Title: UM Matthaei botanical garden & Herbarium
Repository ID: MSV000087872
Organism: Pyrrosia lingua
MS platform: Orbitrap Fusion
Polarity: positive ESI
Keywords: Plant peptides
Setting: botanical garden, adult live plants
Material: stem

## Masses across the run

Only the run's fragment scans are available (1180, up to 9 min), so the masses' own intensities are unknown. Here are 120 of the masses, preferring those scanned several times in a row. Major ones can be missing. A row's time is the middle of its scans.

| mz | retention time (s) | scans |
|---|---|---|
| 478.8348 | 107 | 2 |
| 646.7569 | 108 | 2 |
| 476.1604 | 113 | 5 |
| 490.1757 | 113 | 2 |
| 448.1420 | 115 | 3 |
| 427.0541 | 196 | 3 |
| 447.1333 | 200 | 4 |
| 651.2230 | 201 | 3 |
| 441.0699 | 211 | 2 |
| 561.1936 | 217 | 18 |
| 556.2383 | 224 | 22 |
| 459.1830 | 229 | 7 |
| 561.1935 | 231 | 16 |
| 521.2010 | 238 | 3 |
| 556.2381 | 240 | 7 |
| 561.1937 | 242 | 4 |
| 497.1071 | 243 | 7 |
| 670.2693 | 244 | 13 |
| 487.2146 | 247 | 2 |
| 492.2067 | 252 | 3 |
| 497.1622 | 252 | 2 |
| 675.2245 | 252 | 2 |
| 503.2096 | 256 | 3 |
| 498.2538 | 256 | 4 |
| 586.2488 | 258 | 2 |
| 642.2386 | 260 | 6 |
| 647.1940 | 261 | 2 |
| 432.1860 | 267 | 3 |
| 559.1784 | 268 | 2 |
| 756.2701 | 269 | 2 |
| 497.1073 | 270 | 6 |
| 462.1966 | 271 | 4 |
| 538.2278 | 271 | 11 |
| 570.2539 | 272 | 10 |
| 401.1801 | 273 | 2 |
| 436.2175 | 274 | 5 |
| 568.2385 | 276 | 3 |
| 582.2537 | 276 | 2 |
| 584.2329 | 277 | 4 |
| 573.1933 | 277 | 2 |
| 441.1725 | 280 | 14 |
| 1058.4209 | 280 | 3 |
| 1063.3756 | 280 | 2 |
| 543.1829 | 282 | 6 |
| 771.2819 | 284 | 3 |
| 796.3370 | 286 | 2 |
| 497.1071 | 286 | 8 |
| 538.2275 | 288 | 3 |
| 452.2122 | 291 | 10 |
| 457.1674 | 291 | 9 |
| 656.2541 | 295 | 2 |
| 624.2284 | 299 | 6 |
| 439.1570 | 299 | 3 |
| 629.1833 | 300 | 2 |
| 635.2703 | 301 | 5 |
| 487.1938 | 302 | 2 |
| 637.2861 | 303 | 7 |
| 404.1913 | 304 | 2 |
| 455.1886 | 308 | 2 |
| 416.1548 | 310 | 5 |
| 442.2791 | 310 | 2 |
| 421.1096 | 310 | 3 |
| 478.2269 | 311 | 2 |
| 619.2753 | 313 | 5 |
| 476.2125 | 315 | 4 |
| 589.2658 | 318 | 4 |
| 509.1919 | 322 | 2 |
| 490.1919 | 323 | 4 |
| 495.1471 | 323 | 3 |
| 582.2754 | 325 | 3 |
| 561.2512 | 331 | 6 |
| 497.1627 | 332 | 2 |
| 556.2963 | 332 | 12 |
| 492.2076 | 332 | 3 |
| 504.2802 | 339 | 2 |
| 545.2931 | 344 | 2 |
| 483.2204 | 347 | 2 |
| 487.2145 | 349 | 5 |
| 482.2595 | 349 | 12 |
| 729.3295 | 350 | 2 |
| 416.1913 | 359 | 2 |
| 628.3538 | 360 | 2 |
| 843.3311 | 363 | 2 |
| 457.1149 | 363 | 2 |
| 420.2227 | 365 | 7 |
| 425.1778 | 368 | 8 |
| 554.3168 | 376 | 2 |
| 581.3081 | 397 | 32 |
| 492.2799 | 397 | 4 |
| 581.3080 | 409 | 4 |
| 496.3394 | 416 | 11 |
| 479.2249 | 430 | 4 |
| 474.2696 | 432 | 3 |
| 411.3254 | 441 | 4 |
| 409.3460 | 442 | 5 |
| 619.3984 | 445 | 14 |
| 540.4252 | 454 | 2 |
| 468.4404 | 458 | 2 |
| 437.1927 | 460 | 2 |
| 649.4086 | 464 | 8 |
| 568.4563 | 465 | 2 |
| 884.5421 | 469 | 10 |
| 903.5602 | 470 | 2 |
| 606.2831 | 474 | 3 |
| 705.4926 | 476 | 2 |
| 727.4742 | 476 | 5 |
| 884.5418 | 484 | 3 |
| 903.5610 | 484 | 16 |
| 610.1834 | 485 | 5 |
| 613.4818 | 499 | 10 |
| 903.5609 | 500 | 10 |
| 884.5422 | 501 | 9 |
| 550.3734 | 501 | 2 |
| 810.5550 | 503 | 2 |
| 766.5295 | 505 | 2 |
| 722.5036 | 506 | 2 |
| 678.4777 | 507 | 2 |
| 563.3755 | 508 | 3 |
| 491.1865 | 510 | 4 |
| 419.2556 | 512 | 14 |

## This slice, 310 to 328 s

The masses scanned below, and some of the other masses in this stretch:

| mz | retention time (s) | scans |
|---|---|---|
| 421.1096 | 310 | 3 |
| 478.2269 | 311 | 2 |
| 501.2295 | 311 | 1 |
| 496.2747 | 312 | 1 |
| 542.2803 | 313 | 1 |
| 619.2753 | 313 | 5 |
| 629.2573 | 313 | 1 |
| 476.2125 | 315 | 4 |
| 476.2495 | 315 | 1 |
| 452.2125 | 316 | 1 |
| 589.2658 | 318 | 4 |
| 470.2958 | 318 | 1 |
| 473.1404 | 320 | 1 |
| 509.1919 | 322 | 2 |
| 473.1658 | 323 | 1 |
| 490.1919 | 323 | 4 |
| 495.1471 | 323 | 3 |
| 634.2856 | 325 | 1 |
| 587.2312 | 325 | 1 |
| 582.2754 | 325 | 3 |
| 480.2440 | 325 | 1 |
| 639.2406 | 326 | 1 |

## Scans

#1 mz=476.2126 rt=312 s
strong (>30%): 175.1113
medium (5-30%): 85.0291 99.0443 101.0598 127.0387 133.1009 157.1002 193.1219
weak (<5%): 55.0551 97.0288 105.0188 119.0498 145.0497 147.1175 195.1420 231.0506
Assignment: Likely formula C21H30O11 ([M+NH4]+, ion C21H34NO11+).
Annotated peaks:
  m/z 85.0291 C4H5O2+
  m/z 99.0443 C5H7O2+
  m/z 101.0598 C5H9O2+
  m/z 127.0387 C6H7O3+
  m/z 133.1009 C10H13+
  m/z 145.0497 C6H9O4+
  m/z 175.1113 C12H15O+
  m/z 193.1219 C12H17O2+

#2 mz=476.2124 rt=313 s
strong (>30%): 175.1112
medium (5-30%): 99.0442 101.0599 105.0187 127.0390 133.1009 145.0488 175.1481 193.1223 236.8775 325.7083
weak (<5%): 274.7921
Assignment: Likely formula C21H30O11 ([M+NH4]+, ion C21H34NO11+).
Annotated peaks:
  m/z 99.0442 C5H7O2+
  m/z 101.0599 C5H9O2+
  m/z 105.0187 C3H5O4+
  m/z 127.0390 C6H7O3+
  m/z 133.1009 C10H13+
  m/z 145.0488 C6H9O4+
  m/z 175.1112 C12H15O+
  m/z 175.1481 C13H19+
  m/z 193.1223 C12H17O2+

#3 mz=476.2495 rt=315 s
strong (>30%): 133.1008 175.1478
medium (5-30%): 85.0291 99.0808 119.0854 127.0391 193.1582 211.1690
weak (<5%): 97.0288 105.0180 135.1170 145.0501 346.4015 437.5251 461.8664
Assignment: Likely formula C22H34O10 ([M+NH4]+, ion C22H38NO10+).
Ranked candidates for C22H34O10 [M+NH4]+:
  CC1=CC(=O)CC(C)(C)C1CCC(C)OC1OC(COC(=O)CC(=O)O)C(O)C(O)C1O, p=0.38
  CC(=O)CCC1=C(C)CC(OC2OC(COC(=O)CC(=O)O)C(O)C(O)C2O)CC1(C)C (in silico), p=0.04
  none of these, p=0.58
Annotated peaks:
  m/z 85.0291 C4H5O2+
  m/z 99.0808 C6H11O+
  m/z 119.0854 C9H11+
  m/z 127.0391 C6H7O3+
  m/z 133.1008 C10H13+
  m/z 135.1170 C10H15+
  m/z 145.0501 C6H9O4+
  m/z 175.1478 C13H19+
  m/z 193.1582 C13H21O+
  m/z 211.1690 C13H23O2+

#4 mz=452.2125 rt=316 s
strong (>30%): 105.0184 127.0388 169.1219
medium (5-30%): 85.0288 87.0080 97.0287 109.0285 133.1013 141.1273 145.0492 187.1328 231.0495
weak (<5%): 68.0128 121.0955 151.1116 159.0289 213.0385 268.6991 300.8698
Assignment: Likely formula C19H30O11 ([M+NH4]+, ion C19H34NO11+).
Annotated peaks:
  m/z 85.0288 C4H5O2+
  m/z 87.0080 C3H3O3+
  m/z 97.0287 C5H5O2+
  m/z 105.0184 C3H5O4+
  m/z 109.0285 C6H5O2+
  m/z 127.0388 C6H7O3+
  m/z 133.1013 C10H13+
  m/z 141.1273 C9H17O+
  m/z 145.0492 C6H9O4+
  m/z 151.1116 C10H15O+
  m/z 169.1219 C10H17O2+
  m/z 187.1328 C10H19O3+
  m/z 231.0495 C9H11O7+

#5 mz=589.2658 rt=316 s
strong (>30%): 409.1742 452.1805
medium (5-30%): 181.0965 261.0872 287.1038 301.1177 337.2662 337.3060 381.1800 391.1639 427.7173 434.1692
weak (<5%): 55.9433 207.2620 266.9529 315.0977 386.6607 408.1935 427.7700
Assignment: Likely formula C32H36N4O7 ([M+H]+, ion C32H37N4O7+).
Annotated peaks:
  m/z 181.0965 C9H13N2O2+
  m/z 261.0872 C13H13N2O4+
  m/z 287.1038 C15H15N2O4+
  m/z 301.1177 C16H17N2O4+
  m/z 315.0977 C16H15N2O5+
  m/z 381.1800 C22H25N2O4+
  m/z 391.1639 C23H23N2O4+
  m/z 434.1692 C24H24N3O5+
  m/z 452.1805 C24H26N3O6+

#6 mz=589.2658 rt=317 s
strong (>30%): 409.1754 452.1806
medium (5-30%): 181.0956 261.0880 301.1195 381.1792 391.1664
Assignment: Likely formula C32H36N4O7 ([M+H]+, ion C32H37N4O7+).
Annotated peaks:
  m/z 261.0880 C13H13N2O4+
  m/z 301.1195 C16H17N2O4+
  m/z 391.1664 C23H23N2O4+
  m/z 409.1754 C23H25N2O5+
  m/z 452.1806 C24H26N3O6+

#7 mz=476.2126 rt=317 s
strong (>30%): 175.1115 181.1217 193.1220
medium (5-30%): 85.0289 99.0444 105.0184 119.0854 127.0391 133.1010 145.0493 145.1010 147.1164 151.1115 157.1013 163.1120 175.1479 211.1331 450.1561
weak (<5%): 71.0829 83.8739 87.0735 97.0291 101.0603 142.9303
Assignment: Likely formula C21H30O11 ([M+NH4]+, ion C21H34NO11+).
Annotated peaks:
  m/z 85.0289 C4H5O2+
  m/z 97.0291 C5H5O2+
  m/z 99.0444 C5H7O2+
  m/z 101.0603 C5H9O2+
  m/z 105.0184 C3H5O4+
  m/z 119.0854 C9H11+
  m/z 127.0391 C6H7O3+
  m/z 133.1010 C10H13+
  m/z 145.0493 C6H9O4+
  m/z 145.1010 C11H13+
  m/z 147.1164 C11H15+
  m/z 151.1115 C10H15O+
  m/z 157.1013 C12H13+
  m/z 163.1120 C11H15O+
  m/z 175.1115 C12H15O+
  m/z 175.1479 C13H19+
  m/z 181.1217 C11H17O2+
  m/z 193.1220 C12H17O2+
  m/z 211.1331 C12H19O3+

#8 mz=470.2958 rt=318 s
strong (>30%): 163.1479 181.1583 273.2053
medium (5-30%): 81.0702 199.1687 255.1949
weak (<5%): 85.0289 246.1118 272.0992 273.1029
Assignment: Best ion formula, uncertain: C21H44NO10+.
Annotated peaks:
  m/z 81.0702 C6H9+
  m/z 163.1479 C12H19+
  m/z 181.1583 C12H21O+
  m/z 199.1687 C12H23O2+
  m/z 255.1949 C15H27O3+
  m/z 273.2053 C15H29O4+

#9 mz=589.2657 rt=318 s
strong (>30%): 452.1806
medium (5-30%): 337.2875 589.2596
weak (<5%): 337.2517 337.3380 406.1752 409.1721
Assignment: Likely formula C32H36N4O7 ([M+H]+, ion C32H37N4O7+). This scan alone may not settle the call.
Annotated peaks:
  m/z 406.1752 C23H24N3O4+
  m/z 452.1806 C24H26N3O6+
  m/z 589.2596 precursor

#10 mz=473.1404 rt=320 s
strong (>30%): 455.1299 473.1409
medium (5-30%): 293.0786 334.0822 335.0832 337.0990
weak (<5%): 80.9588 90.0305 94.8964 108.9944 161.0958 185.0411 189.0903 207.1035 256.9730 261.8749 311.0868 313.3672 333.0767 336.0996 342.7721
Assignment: Elutes with scan 4, and together they fit one molecule, C19H30O11, as [M+NH4]+ there and [M+K]+ here. From this scan alone: Likely formula C22H26O10 ([M+Na]+, ion C22H26NaO10+). This scan alone may not settle the call.
Ranked candidates for C22H26O10 [M+Na]+:
  COc1cc(C(=O)C(CO)Oc2c(OC)cc(C(=O)CCO)cc2OC)cc(OC)c1O (in silico), p=0.13
  COc1cc(C(=O)C(CO)Oc2c(OC)cc(C3OC3CO)cc2OC)cc(OC)c1O (in silico), p=0.03
  none of these, p=0.84
Annotated peaks:
  m/z 189.0903 C12H13O2+
  m/z 293.0786 C16H14NaO4+
  m/z 333.0767 C20H13O5+
  m/z 455.1299 C22H24NaO9+ (H2O lost)
  m/z 473.1409 precursor

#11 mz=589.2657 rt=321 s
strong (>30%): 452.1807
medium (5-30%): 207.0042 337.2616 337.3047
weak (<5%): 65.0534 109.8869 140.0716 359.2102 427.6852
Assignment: Best ion formula, uncertain: C32H37N4O7+.
Ranked candidates for C32H36N4O7 [M+H]+:
  CN(C)c1cc(CN2Cc3ccccc3C2)c(O)c2c1CC1CC3C(N(C)C)C(=O)C(C(N)=O)=C(O)C3(O)C(=O)C1=C2O, p=0.34
  none of these, p=0.66
Annotated peaks:
  m/z 140.0716 C7H10NO2+
  m/z 452.1807 C24H26N3O6+

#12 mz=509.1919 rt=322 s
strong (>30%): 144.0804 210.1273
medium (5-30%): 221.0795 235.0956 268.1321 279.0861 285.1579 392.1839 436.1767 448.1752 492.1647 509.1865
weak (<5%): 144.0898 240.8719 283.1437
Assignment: Mass differences fit NH3 to 492.1647. Candidate ion formulas, none certain: C27H29N2O8+, score 0.81. Under C27H29N2O8+: fragments: 492.1647 C27H26NO8+, 448.1752 C26H26NO6+, 436.1767 C25H26NO6+, 283.1437 C17H19N2O2+, 279.0861 C14H15O6+, 268.1321 C17H18NO2+, 235.0956 C13H15O4+, 210.1273 C15H16N+, 144.0804 C10H10N+. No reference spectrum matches.

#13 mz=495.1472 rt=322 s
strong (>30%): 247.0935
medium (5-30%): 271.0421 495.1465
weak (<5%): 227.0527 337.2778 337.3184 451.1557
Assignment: Likely formula C21H28O12 ([M+Na]+, ion C21H28NaO12+).
Annotated peaks:
  m/z 247.0935 C12H16NaO4+
  m/z 271.0421 C9H12NaO8+
  m/z 451.1557 C20H28NaO10+ (CO2 lost)
  m/z 495.1465 precursor

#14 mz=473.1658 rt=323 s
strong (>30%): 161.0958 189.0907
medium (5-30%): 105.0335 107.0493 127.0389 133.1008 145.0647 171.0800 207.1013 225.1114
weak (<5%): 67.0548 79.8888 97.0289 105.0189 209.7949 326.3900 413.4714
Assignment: Comes out with scan 13, and the two masses fit one molecule, C21H28O12, as [M+Na]+ there and [M+H]+ here. The ion is then C21H29O12+.
Annotated peaks:
  m/z 105.0335 C7H5O+
  m/z 107.0493 C7H7O+
  m/z 127.0389 C6H7O3+
  m/z 133.1008 C10H13+
  m/z 145.0647 C10H9O+
  m/z 161.0958 C11H13O+
  m/z 171.0800 C12H11O+
  m/z 189.0907 C12H13O2+
  m/z 207.1013 C12H15O3+
  m/z 225.1114 C12H17O4+

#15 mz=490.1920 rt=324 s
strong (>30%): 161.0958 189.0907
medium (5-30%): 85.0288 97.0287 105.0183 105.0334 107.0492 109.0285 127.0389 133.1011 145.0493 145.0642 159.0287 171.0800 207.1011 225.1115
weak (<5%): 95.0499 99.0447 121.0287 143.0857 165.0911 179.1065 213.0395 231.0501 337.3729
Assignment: Appears at about the same time as scan 13, and the two masses fit one molecule, C21H28O12, as [M+Na]+ there and [M+NH4]+ here. So this ion is probably C21H32NO12+.
Annotated peaks:
  m/z 85.0288 C4H5O2+
  m/z 97.0287 C5H5O2+
  m/z 105.0183 C3H5O4+
  m/z 105.0334 C7H5O+
  m/z 107.0492 C7H7O+
  m/z 109.0285 C6H5O2+
  m/z 127.0389 C6H7O3+
  m/z 133.1011 C10H13+
  m/z 145.0493 C6H9O4+
  m/z 145.0642 C10H9O+
  m/z 159.0287 C6H7O5+
  m/z 161.0958 C11H13O+
  m/z 171.0800 C12H11O+
  m/z 189.0907 C12H13O2+
  m/z 207.1011 C12H15O3+
  m/z 225.1115 C12H17O4+

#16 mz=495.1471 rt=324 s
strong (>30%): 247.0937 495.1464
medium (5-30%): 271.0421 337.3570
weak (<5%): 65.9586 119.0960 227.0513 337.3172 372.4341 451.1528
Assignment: Likely formula C21H28O12 ([M+Na]+, ion C21H28NaO12+). This scan alone may not settle the call.
Annotated peaks:
  m/z 247.0937 C12H16NaO4+
  m/z 271.0421 C9H12NaO8+
  m/z 495.1464 precursor

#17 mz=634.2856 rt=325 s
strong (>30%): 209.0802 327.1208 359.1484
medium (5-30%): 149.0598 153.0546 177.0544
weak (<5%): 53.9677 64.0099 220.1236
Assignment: Likely formula C32H40O12 ([M+NH4]+, ion C32H44NO12+).
Ranked candidates for C32H40O12 [M+NH4]+:
  COc1cc(C(O)C(CO)Oc2c(OC)cc(C3Oc4c(OC)cc(CCCO)cc4C3CO)cc2OC)cc(OC)c1O (in silico), p=0.11
  COc1cc(CC(CO)Oc2c(OC)cc(C(O)C(CO)Oc3c(OC)cc(C=CCO)cc3OC)cc2OC)ccc1O, p=0.10
  none of these, p=0.79
Annotated peaks:
  m/z 149.0598 C9H9O2+
  m/z 153.0546 C8H9O3+
  m/z 177.0544 C10H9O3+
  m/z 209.0802 C11H13O4+
  m/z 359.1484 C20H23O6+

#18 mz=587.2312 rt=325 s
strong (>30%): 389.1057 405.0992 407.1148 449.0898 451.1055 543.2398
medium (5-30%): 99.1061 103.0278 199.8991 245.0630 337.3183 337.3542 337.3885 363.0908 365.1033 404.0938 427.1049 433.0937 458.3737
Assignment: Likely formula C25H40O14 ([M+Na]+, ion C25H40NaO14+).
Annotated peaks:
  m/z 245.0630 C8H14NaO7+
  m/z 389.1057 C14H22NaO11+
  m/z 405.0992 C14H22NaO12+
  m/z 407.1148 C14H24NaO12+
  m/z 427.1049 C13H24NaO14+
  m/z 433.0937 C15H22NaO13+
  m/z 449.0898 C15H22NaO14+
  m/z 451.1055 C15H24NaO14+
  m/z 543.2398 C24H40NaO12+ (CO2 lost)

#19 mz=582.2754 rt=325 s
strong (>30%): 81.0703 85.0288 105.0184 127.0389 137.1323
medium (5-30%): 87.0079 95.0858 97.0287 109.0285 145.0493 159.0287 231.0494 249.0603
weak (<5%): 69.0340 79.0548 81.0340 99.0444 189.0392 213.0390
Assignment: Elutes with scan 18, and together they fit one molecule, C25H40O14, as [M+Na]+ there and [M+NH4]+ here. So this ion is probably C25H44NO14+.
Annotated peaks:
  m/z 69.0340 C4H5O+
  m/z 81.0703 C6H9+
  m/z 85.0288 C4H5O2+
  m/z 87.0079 C3H3O3+
  m/z 95.0858 C7H11+
  m/z 97.0287 C5H5O2+
  m/z 105.0184 C3H5O4+
  m/z 109.0285 C6H5O2+
  m/z 127.0389 C6H7O3+
  m/z 137.1323 C10H17+
  m/z 145.0493 C6H9O4+
  m/z 159.0287 C6H7O5+
  m/z 213.0390 C9H9O6+
  m/z 231.0494 C9H11O7+
  m/z 249.0603 C9H13O8+

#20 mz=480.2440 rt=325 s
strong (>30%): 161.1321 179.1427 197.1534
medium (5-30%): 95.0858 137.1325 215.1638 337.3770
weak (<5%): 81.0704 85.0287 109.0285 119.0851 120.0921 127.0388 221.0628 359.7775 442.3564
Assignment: Likely formula C21H34O11 ([M+NH4]+, ion C21H38NO11+).
Annotated peaks:
  m/z 85.0287 C4H5O2+
  m/z 95.0858 C7H11+
  m/z 119.0851 C9H11+
  m/z 127.0388 C6H7O3+
  m/z 137.1325 C10H17+
  m/z 161.1321 C12H17+
  m/z 179.1427 C12H19O+
  m/z 197.1534 C12H21O2+
  m/z 215.1638 C12H23O3+

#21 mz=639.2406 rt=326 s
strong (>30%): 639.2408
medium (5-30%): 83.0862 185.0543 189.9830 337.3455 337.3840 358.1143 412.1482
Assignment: Appears at about the same time as scan 17, and the two masses fit one molecule, C32H40O12, as [M+NH4]+ there and [M+Na]+ here. The ion is then C32H40NaO12+.

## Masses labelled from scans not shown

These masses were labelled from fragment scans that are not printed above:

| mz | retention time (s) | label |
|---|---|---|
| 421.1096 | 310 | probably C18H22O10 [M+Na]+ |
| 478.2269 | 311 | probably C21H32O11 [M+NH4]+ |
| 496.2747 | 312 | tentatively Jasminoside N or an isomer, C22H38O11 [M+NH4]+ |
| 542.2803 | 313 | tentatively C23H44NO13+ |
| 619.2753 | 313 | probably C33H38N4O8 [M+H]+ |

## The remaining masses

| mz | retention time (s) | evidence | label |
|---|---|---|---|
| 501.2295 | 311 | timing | probably [M+Na]+ of the molecule that gives 496.2747 (tentatively Jasminoside N or an isomer) |
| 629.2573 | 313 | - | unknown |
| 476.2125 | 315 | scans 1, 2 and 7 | probably C21H30O11 [M+NH4]+ |
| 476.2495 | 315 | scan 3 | probably C22H34O10 [M+NH4]+ |
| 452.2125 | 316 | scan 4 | probably C19H30O11 [M+NH4]+ |
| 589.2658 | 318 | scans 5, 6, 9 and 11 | probably C32H36N4O7 [M+H]+ |
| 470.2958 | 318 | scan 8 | tentatively C21H44NO10+ |
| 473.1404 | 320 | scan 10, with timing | probably C22H26O10 [M+Na]+, though it may just be [M+K]+ of the molecule that gives 452.2125 (C19H30O11) |
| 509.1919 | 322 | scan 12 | unknown |
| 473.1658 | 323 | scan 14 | probably C21H28O12 [M+H]+ |
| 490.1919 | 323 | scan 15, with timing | probably [M+NH4]+ of the molecule that gives 473.1658 (C21H28O12) |
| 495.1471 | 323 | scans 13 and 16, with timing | probably [M+Na]+ of the molecule that gives 473.1658 (C21H28O12) |
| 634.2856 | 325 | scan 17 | probably C32H40O12 [M+NH4]+ |
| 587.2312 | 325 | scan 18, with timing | probably [M+Na]+ of the molecule that gives 582.2754 (C25H40O14) |
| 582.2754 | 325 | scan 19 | probably C25H40O14 [M+NH4]+ |
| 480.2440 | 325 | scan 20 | probably C21H34O11 [M+NH4]+ |
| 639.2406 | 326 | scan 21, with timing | probably [M+Na]+ of the molecule that gives 634.2856 (C32H40O12) |

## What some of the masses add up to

- At 312 s, 2 masses probably come from one molecule, tentatively Jasminoside N or an isomer (C22H38O11): 496.2747 [M+NH4]+ and 501.2295 [M+Na]+.
- At 323 s, 3 masses probably come from one molecule, C21H28O12: 473.1658 [M+H]+, 495.1471 [M+Na]+ and 490.1919 [M+NH4]+.
- At 325 s, 2 masses probably come from one molecule, C32H40O12: 634.2856 [M+NH4]+ and 639.2406 [M+Na]+.
- At 325 s, 2 masses probably come from one molecule, C25H40O14: 582.2754 [M+NH4]+ and 587.2312 [M+Na]+.